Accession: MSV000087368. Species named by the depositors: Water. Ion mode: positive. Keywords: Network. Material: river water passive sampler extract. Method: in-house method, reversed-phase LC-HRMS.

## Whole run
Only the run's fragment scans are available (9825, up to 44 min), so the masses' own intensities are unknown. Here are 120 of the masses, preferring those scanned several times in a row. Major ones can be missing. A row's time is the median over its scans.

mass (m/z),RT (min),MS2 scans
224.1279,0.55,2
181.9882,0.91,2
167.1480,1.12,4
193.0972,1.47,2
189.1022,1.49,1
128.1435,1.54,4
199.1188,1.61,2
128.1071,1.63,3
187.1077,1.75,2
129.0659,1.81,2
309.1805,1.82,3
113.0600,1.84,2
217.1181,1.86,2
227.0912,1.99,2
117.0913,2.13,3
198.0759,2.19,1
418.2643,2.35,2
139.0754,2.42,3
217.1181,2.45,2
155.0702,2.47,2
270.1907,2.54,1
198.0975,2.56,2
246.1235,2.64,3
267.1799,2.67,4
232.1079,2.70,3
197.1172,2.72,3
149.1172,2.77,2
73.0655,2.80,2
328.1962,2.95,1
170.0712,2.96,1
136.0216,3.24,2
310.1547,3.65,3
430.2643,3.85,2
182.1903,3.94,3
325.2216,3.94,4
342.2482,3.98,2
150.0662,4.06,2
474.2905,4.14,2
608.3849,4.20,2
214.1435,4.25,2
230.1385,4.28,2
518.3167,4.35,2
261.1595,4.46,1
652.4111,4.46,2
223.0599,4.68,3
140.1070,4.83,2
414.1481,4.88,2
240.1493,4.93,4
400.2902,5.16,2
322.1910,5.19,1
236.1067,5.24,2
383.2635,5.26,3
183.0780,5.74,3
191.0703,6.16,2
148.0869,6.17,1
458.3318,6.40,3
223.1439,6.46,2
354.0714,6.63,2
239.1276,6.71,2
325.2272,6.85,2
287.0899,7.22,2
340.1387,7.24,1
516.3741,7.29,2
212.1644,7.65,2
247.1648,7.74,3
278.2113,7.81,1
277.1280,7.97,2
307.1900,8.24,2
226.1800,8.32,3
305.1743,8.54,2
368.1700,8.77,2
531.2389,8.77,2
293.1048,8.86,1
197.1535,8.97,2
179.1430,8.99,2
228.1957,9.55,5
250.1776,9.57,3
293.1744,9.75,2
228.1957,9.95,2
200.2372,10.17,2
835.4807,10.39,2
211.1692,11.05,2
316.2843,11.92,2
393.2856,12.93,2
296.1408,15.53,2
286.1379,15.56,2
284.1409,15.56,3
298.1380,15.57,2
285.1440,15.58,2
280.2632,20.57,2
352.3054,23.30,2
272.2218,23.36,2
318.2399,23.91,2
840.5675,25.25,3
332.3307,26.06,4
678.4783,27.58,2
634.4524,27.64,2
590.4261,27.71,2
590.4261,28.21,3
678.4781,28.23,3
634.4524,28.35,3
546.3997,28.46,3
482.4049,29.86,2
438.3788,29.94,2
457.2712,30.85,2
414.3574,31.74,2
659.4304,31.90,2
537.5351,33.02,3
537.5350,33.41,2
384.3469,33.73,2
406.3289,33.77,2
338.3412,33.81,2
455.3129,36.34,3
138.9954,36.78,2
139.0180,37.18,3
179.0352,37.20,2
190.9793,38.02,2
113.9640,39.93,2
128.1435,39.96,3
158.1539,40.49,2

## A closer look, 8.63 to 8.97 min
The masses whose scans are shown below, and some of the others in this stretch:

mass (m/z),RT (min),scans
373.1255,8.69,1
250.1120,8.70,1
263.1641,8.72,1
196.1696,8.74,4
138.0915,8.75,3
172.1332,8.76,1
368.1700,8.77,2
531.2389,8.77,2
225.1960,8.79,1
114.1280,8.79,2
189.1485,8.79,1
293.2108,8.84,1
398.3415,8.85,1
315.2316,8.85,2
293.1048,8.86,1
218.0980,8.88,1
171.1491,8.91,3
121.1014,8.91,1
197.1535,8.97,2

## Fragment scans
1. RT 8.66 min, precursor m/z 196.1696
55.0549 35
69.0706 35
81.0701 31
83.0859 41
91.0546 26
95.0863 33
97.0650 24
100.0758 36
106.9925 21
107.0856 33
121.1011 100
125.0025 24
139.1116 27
Composition C12H22NO+; not identified further. Estimated probability 0.98.
Peaks:
m/z 139.1116 C9H15O+
m/z 121.1011 C9H13+
m/z 107.0856 C8H11+
m/z 100.0758 C5H10NO+
m/z 97.0650 C6H9O+
m/z 95.0863 C7H11+
m/z 91.0546 C7H7+
m/z 83.0859 C6H11+
m/z 81.0701 C6H9+
m/z 69.0706 C5H9+
m/z 55.0549 C4H7+

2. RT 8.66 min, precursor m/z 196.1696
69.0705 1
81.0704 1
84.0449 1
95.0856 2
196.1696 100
Composition C12H22NO+; not identified further. Estimated probability 1.00.
Peaks:
m/z 196.1696 C12H22NO+ precursor
m/z 95.0856 C7H11+
m/z 84.0449 C4H6NO+
m/z 81.0704 C6H9+
m/z 69.0705 C5H9+

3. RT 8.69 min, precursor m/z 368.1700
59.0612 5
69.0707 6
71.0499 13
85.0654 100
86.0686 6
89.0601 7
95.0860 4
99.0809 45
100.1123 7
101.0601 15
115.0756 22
Tentative composition C18H26NO7+. Estimated probability 0.65.
Peaks:
m/z 115.0756 C6H11O2+
m/z 101.0601 C5H9O2+
m/z 99.0809 C6H11O+
m/z 95.0860 C7H11+
m/z 89.0601 C4H9O2+
m/z 85.0654 C5H9O+
m/z 71.0499 C4H7O+
m/z 69.0707 C5H9+

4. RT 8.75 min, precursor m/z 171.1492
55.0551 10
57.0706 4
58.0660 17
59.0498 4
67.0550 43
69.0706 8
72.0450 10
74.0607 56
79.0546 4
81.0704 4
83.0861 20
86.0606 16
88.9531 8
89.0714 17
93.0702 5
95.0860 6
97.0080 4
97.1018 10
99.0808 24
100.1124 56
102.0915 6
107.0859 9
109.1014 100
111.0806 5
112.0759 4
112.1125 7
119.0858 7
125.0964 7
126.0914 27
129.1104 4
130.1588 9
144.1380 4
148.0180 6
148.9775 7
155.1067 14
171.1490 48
C9H19N2O+; most likely C9H18N2O as [M+H]+. No structure assigned. Estimated probability 0.85.
Peaks:
m/z 171.1490 C9H19N2O+ precursor
m/z 144.1380 C8H18NO+
m/z 126.0914 C7H12NO+
m/z 125.0964 C8H13O+
m/z 112.1125 C7H14N+
m/z 112.0759 C6H10NO+
m/z 111.0806 C7H11O+
m/z 109.1014 C8H13+
m/z 107.0859 C8H11+
m/z 102.0915 C5H12NO+
m/z 100.1124 C6H14N+
m/z 99.0808 C6H11O+
m/z 97.1018 C7H13+
m/z 95.0860 C7H11+
m/z 93.0702 C7H9+
m/z 89.0714 C3H9N2O+
m/z 86.0606 C4H8NO+
m/z 83.0861 C6H11+
m/z 81.0704 C6H9+
m/z 79.0546 C6H7+
m/z 74.0607 C3H8NO+
m/z 72.0450 C3H6NO+
m/z 69.0706 C5H9+
m/z 67.0550 C5H7+
m/z 59.0498 C3H7O+
m/z 58.0660 C3H8N+
m/z 57.0706 C4H9+
m/z 55.0551 C4H7+

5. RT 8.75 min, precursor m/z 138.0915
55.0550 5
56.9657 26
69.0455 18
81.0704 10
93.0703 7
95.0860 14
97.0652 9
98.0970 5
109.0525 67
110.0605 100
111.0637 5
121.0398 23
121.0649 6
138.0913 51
C8H12NO+; most likely C8H11NO as [M+H]+. No structure assigned. Estimated probability 0.94.
Ranked candidates for C8H11NO [M+H]+:
15% 4-(ethylamino)phenol, CCNc1ccc(O)cc1
85% none of these
Peaks:
m/z 138.0913 C8H12NO+ precursor
m/z 121.0649 C8H9O+
m/z 110.0605 C6H8NO+
m/z 109.0525 C6H7NO+•
m/z 97.0652 C6H9O+
m/z 95.0860 C7H11+
m/z 93.0703 C7H9+
m/z 81.0704 C6H9+
m/z 55.0550 C4H7+

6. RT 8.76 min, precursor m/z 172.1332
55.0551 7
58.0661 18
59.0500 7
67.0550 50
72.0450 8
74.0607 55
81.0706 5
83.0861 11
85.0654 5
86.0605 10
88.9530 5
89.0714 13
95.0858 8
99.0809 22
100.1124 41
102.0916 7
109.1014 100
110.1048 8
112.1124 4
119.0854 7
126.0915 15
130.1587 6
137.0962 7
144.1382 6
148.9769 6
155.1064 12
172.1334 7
Composition C9H18NO2+; not identified further. Estimated probability 1.00.
Peaks:
m/z 172.1334 C9H18NO2+ precursor
m/z 155.1064 C9H15O2+
m/z 137.0962 C9H13O+
m/z 119.0854 C9H11+
m/z 109.1014 C8H13+
m/z 99.0809 C6H11O+
m/z 95.0858 C7H11+
m/z 85.0654 C5H9O+
m/z 83.0861 C6H11+
m/z 81.0706 C6H9+
m/z 67.0550 C5H7+
m/z 59.0500 C3H7O+
m/z 55.0551 C4H7+

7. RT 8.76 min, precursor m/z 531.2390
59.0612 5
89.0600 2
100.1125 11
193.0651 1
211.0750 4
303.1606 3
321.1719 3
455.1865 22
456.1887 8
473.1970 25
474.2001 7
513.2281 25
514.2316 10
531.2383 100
C33H31N4O3+; most likely C33H30N4O3 as [M+H]+. No structure assigned. Estimated probability 0.77. Class: Benzimidazoles.
Ranked candidates for C33H30N4O3 [M+H]+:
7% CCC(O)c1nc2c(C)cc(-c3nc4ccccc4n3C)cc2n1Cc1ccc(-c2ccccc2C(=O)O)cc1 (in silico)
4% Cc1cc(-c2nc3ccccc3n2C)cc2c1nc(C(C)(C)O)n2Cc1ccc(-c2ccccc2C(=O)O)cc1 (in silico)
89% none of these
Peaks:
m/z 531.2383 C33H31N4O3+ precursor
m/z 513.2281 C33H29N4O2+
m/z 473.1970 C30H25N4O2+
m/z 455.1865 C30H23N4O+
m/z 321.1719 C19H21N4O+
m/z 303.1606 C19H19N4+
m/z 211.0750 C14H11O2+
m/z 193.0651 C14H9O+
m/z 100.1125 C6H14N+
m/z 59.0612 C2H7N2+

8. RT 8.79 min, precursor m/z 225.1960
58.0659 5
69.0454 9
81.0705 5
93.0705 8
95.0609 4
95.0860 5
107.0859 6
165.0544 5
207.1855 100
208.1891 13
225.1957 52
C13H25N2O+; most likely C13H24N2O as [M+H]+. No structure assigned. Estimated probability 0.93.
Ranked candidates for C13H24N2O [M+H]+:
36% 1-(1H-imidazol-2-yl)decan-1-ol, CCCCCCCCCC(O)c1ncc[nH]1
12% 1-(1H-imidazol-2-yl)decan-2-ol, CCCCCCCCC(O)Cc1ncc[nH]1
4% CCCCCCCCCC(O)c1cnc[nH]1 (in silico)
48% none of these
Peaks:
m/z 225.1957 C13H25N2O+ precursor
m/z 207.1855 C13H23N2+
m/z 107.0859 C8H11+
m/z 95.0860 C7H11+
m/z 95.0609 C5H7N2+
m/z 93.0705 C7H9+
m/z 81.0705 C6H9+
m/z 69.0454 C3H5N2+
m/z 58.0659 C3H8N+

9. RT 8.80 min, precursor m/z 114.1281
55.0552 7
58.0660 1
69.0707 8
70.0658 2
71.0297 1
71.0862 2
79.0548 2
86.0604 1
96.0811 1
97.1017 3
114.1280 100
C7H16N+; most likely C7H15N as [M+H]+. No structure assigned. Estimated probability 0.99.
Ranked candidates for C7H15N [M+H]+:
10% Azocane, C1CCCNCCC1
4% 2,6-Dimethylpiperidine, CC1CCCC(C)N1
3% hept-6-en-1-amine, C=CCCCCCN
3% N-ethenyl-3-methylbutan-1-amine, C=CNCCC(C)C
80% none of these
Peaks:
m/z 114.1280 C7H16N+ precursor
m/z 97.1017 C7H13+
m/z 71.0862 C5H11+
m/z 70.0658 C4H8N+
m/z 69.0707 C5H9+
m/z 58.0660 C3H8N+
m/z 55.0552 C4H7+

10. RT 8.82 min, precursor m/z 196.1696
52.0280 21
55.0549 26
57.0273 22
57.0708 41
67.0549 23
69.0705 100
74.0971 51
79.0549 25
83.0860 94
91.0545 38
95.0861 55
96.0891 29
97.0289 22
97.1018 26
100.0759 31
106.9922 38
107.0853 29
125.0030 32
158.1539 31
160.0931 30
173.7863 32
Composition C12H22NO+; not identified further. Estimated probability 0.92.
Peaks:
m/z 158.1539 C9H20NO+
m/z 107.0853 C8H11+
m/z 100.0759 C5H10NO+
m/z 97.1018 C7H13+
m/z 95.0861 C7H11+
m/z 91.0545 C7H7+
m/z 83.0860 C6H11+
m/z 79.0549 C6H7+
m/z 74.0971 C4H12N+
m/z 69.0705 C5H9+
m/z 67.0549 C5H7+
m/z 57.0708 C4H9+
m/z 55.0549 C4H7+

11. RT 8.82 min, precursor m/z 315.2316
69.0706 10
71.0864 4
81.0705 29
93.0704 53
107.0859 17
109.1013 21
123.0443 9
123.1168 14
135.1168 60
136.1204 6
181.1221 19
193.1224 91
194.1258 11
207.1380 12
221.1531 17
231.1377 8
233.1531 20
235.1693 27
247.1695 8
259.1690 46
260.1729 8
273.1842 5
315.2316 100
C21H31O2+; most likely C21H30O2 as [M+H]+. No structure assigned. Estimated probability 0.95.
Ranked candidates for C21H30O2 [M+H]+:
21% delta9-Tetrahydrocannabinol, CCCCCc1cc(O)c2c(c1)OC(C)(C)C1CCC(C)=CC21
19% Cannabidiol, C=C(C)C1CCC(C)=CC1c1c(O)cc(CCCCC)cc1O
4% Isotetrahydrocannabinol, C=C(C)C1CCC2(C)CC1c1c(O)cc(CCCCC)cc1O2
4% C=C(C)C1CCC=C(C)C1c1c(O)cc(CCCCC)cc1O
4% CC=CC1CCC(C)=CC1c1c(O)cc(CCCCC)cc1O
48% none of these
Peaks:
m/z 315.2316 C21H31O2+ precursor
m/z 273.1842 C18H25O2+
m/z 259.1690 C17H23O2+
m/z 247.1695 C16H23O2+
m/z 235.1693 C15H23O2+
m/z 233.1531 C15H21O2+
m/z 231.1377 C15H19O2+
m/z 221.1531 C14H21O2+
m/z 207.1380 C13H19O2+
m/z 193.1224 C12H17O2+
m/z 181.1221 C11H17O2+
m/z 135.1168 C10H15+
m/z 123.1168 C9H15+
m/z 123.0443 C7H7O2+
m/z 109.1013 C8H13+
m/z 107.0859 C8H11+
m/z 93.0704 C7H9+
m/z 81.0705 C6H9+
m/z 71.0864 C5H11+
m/z 69.0706 C5H9+

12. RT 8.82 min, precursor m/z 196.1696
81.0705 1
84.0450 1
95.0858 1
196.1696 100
Composition C12H22NO+; not identified further. Estimated probability 1.00.
Peaks:
m/z 196.1696 C12H22NO+ precursor
m/z 95.0858 C7H11+
m/z 84.0450 C4H6NO+
m/z 81.0705 C6H9+

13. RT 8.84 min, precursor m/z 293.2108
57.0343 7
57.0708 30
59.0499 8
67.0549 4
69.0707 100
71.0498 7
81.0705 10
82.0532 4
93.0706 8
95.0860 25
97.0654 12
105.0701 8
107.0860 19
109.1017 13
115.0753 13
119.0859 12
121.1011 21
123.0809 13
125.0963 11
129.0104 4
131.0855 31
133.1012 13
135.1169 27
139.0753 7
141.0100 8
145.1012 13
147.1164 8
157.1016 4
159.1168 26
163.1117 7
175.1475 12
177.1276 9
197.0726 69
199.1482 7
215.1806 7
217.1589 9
Composition C18H29O3+; not identified further. Estimated probability 1.00.
Peaks:
m/z 217.1589 C15H21O+
m/z 199.1482 C15H19+
m/z 177.1276 C12H17O+
m/z 175.1475 C13H19+
m/z 163.1117 C11H15O+
m/z 159.1168 C12H15+
m/z 157.1016 C12H13+
m/z 147.1164 C11H15+
m/z 145.1012 C11H13+
m/z 139.0753 C8H11O2+
m/z 135.1169 C10H15+
m/z 133.1012 C10H13+
m/z 131.0855 C10H11+
m/z 125.0963 C8H13O+
m/z 123.0809 C8H11O+
m/z 121.1011 C9H13+
m/z 119.0859 C9H11+
m/z 115.0753 C6H11O2+
m/z 109.1017 C8H13+
m/z 107.0860 C8H11+
m/z 105.0701 C8H9+
m/z 97.0654 C6H9O+
m/z 95.0860 C7H11+
m/z 93.0706 C7H9+
m/z 81.0705 C6H9+
m/z 71.0498 C4H7O+
m/z 69.0707 C5H9+
m/z 67.0549 C5H7+
m/z 59.0499 C3H7O+
m/z 57.0708 C4H9+
m/z 57.0343 C3H5O+

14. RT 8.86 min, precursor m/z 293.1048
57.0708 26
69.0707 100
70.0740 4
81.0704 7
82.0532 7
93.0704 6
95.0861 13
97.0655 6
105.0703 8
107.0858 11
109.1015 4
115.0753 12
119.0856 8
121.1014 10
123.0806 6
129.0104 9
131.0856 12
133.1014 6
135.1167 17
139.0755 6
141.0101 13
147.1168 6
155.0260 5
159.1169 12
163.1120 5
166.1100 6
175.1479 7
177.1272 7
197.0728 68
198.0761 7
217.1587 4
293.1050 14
[M+H]+ of C15H17ClN2O2: Climbazole, CC(C)(C)C(=O)C(Oc1ccc(Cl)cc1)n1ccnc1, or an isomer much like it. Estimated probability 0.99.
Ranked candidates for C15H17ClN2O2 [M+H]+:
31% Climbazole, CC(C)(C)C(=O)C(Oc1ccc(Cl)cc1)n1ccnc1
69% none of these
Peaks:
m/z 293.1050 C15H18ClN2O2+ precursor
m/z 197.0728 C11H14ClO+
m/z 177.1272 C12H17O+
m/z 163.1120 C11H15O+
m/z 159.1169 C12H15+
m/z 155.0260 C8H8ClO+
m/z 147.1168 C11H15+
m/z 141.0101 C7H6ClO+
m/z 139.0755 C8H11O2+
m/z 135.1167 C10H15+
m/z 133.1014 C10H13+
m/z 131.0856 C10H11+
m/z 129.0104 C6H6ClO+
m/z 123.0806 C8H11O+
m/z 121.1014 C9H13+
m/z 119.0856 C9H11+
m/z 115.0753 C6H11O2+
m/z 109.1015 C8H13+
m/z 107.0858 C8H11+
m/z 105.0703 C8H9+
m/z 97.0655 C6H9O+
m/z 95.0861 C7H11+
m/z 93.0704 C7H9+
m/z 81.0704 C6H9+
m/z 69.0707 C5H9+
m/z 57.0708 C4H9+

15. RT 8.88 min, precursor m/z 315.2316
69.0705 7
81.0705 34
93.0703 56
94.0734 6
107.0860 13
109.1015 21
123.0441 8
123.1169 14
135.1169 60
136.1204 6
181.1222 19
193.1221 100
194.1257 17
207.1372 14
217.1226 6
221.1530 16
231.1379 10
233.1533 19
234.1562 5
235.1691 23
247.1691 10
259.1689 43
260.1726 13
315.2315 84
C21H31O2+; most likely C21H30O2 as [M+H]+. No structure assigned. Estimated probability 0.95.
Ranked candidates for C21H30O2 [M+H]+:
21% delta9-Tetrahydrocannabinol, CCCCCc1cc(O)c2c(c1)OC(C)(C)C1CCC(C)=CC21
19% Cannabidiol, C=C(C)C1CCC(C)=CC1c1c(O)cc(CCCCC)cc1O
4% Isotetrahydrocannabinol, C=C(C)C1CCC2(C)CC1c1c(O)cc(CCCCC)cc1O2
4% C=C(C)C1CCC=C(C)C1c1c(O)cc(CCCCC)cc1O
4% CC=CC1CCC(C)=CC1c1c(O)cc(CCCCC)cc1O
48% none of these
Peaks:
m/z 315.2315 C21H31O2+ precursor
m/z 259.1689 C17H23O2+
m/z 247.1691 C16H23O2+
m/z 235.1691 C15H23O2+
m/z 233.1533 C15H21O2+
m/z 231.1379 C15H19O2+
m/z 221.1530 C14H21O2+
m/z 217.1226 C14H17O2+
m/z 207.1372 C13H19O2+
m/z 193.1221 C12H17O2+
m/z 181.1222 C11H17O2+
m/z 135.1169 C10H15+
m/z 123.1169 C9H15+
m/z 123.0441 C7H7O2+
m/z 109.1015 C8H13+
m/z 107.0860 C8H11+
m/z 93.0703 C7H9+
m/z 81.0705 C6H9+
m/z 69.0705 C5H9+

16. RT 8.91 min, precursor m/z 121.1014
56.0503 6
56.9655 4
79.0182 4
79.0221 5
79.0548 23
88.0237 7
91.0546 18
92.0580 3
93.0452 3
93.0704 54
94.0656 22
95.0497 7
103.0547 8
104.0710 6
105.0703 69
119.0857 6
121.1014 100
Composition C9H13+; not identified further. Estimated probability 0.96.
Peaks:
m/z 121.1014 C9H13+ precursor
m/z 105.0703 C8H9+
m/z 93.0704 C7H9+
m/z 91.0546 C7H7+
m/z 79.0548 C6H7+

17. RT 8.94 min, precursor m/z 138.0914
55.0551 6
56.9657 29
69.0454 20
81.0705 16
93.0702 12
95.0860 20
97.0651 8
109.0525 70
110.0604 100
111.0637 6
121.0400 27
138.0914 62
C8H12NO+; most likely C8H11NO as [M+H]+. No structure assigned. Estimated probability 0.94.
Ranked candidates for C8H11NO [M+H]+:
15% 4-(ethylamino)phenol, CCNc1ccc(O)cc1
85% none of these
Peaks:
m/z 138.0914 C8H12NO+ precursor
m/z 110.0604 C6H8NO+
m/z 109.0525 C6H7NO+•
m/z 97.0651 C6H9O+
m/z 95.0860 C7H11+
m/z 93.0702 C7H9+
m/z 81.0705 C6H9+
m/z 55.0551 C4H7+

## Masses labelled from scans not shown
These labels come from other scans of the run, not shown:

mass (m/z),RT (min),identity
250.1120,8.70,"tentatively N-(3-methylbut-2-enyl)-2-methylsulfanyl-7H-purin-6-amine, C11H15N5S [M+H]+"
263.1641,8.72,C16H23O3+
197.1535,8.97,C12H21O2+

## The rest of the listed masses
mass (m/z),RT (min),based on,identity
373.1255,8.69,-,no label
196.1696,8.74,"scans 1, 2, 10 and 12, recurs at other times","C12H22NO+ (perhaps background, or a peak's tail)"
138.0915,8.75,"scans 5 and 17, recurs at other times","probably C8H11NO [M+H]+ (perhaps background, or a peak's tail)"
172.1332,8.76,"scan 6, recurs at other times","C9H18NO2+ (perhaps background, or a peak's tail)"
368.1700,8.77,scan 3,tentatively C18H26NO7+
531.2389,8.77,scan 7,probably C33H30N4O3 [M+H]+
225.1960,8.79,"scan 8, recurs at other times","probably C13H24N2O [M+H]+ (perhaps background, or a peak's tail)"
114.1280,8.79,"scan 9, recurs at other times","probably C7H15N [M+H]+ (perhaps background, or a peak's tail)"
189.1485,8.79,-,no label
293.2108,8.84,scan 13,C18H29O3+
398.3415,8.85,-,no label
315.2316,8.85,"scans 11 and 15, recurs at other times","probably C21H30O2 [M+H]+ (perhaps background, or a peak's tail)"
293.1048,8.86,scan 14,"Climbazole or an isomer, C15H17ClN2O2 [M+H]+"
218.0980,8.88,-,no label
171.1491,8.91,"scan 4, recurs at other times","probably C9H18N2O [M+H]+ (perhaps background, or a peak's tail)"
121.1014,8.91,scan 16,C9H13+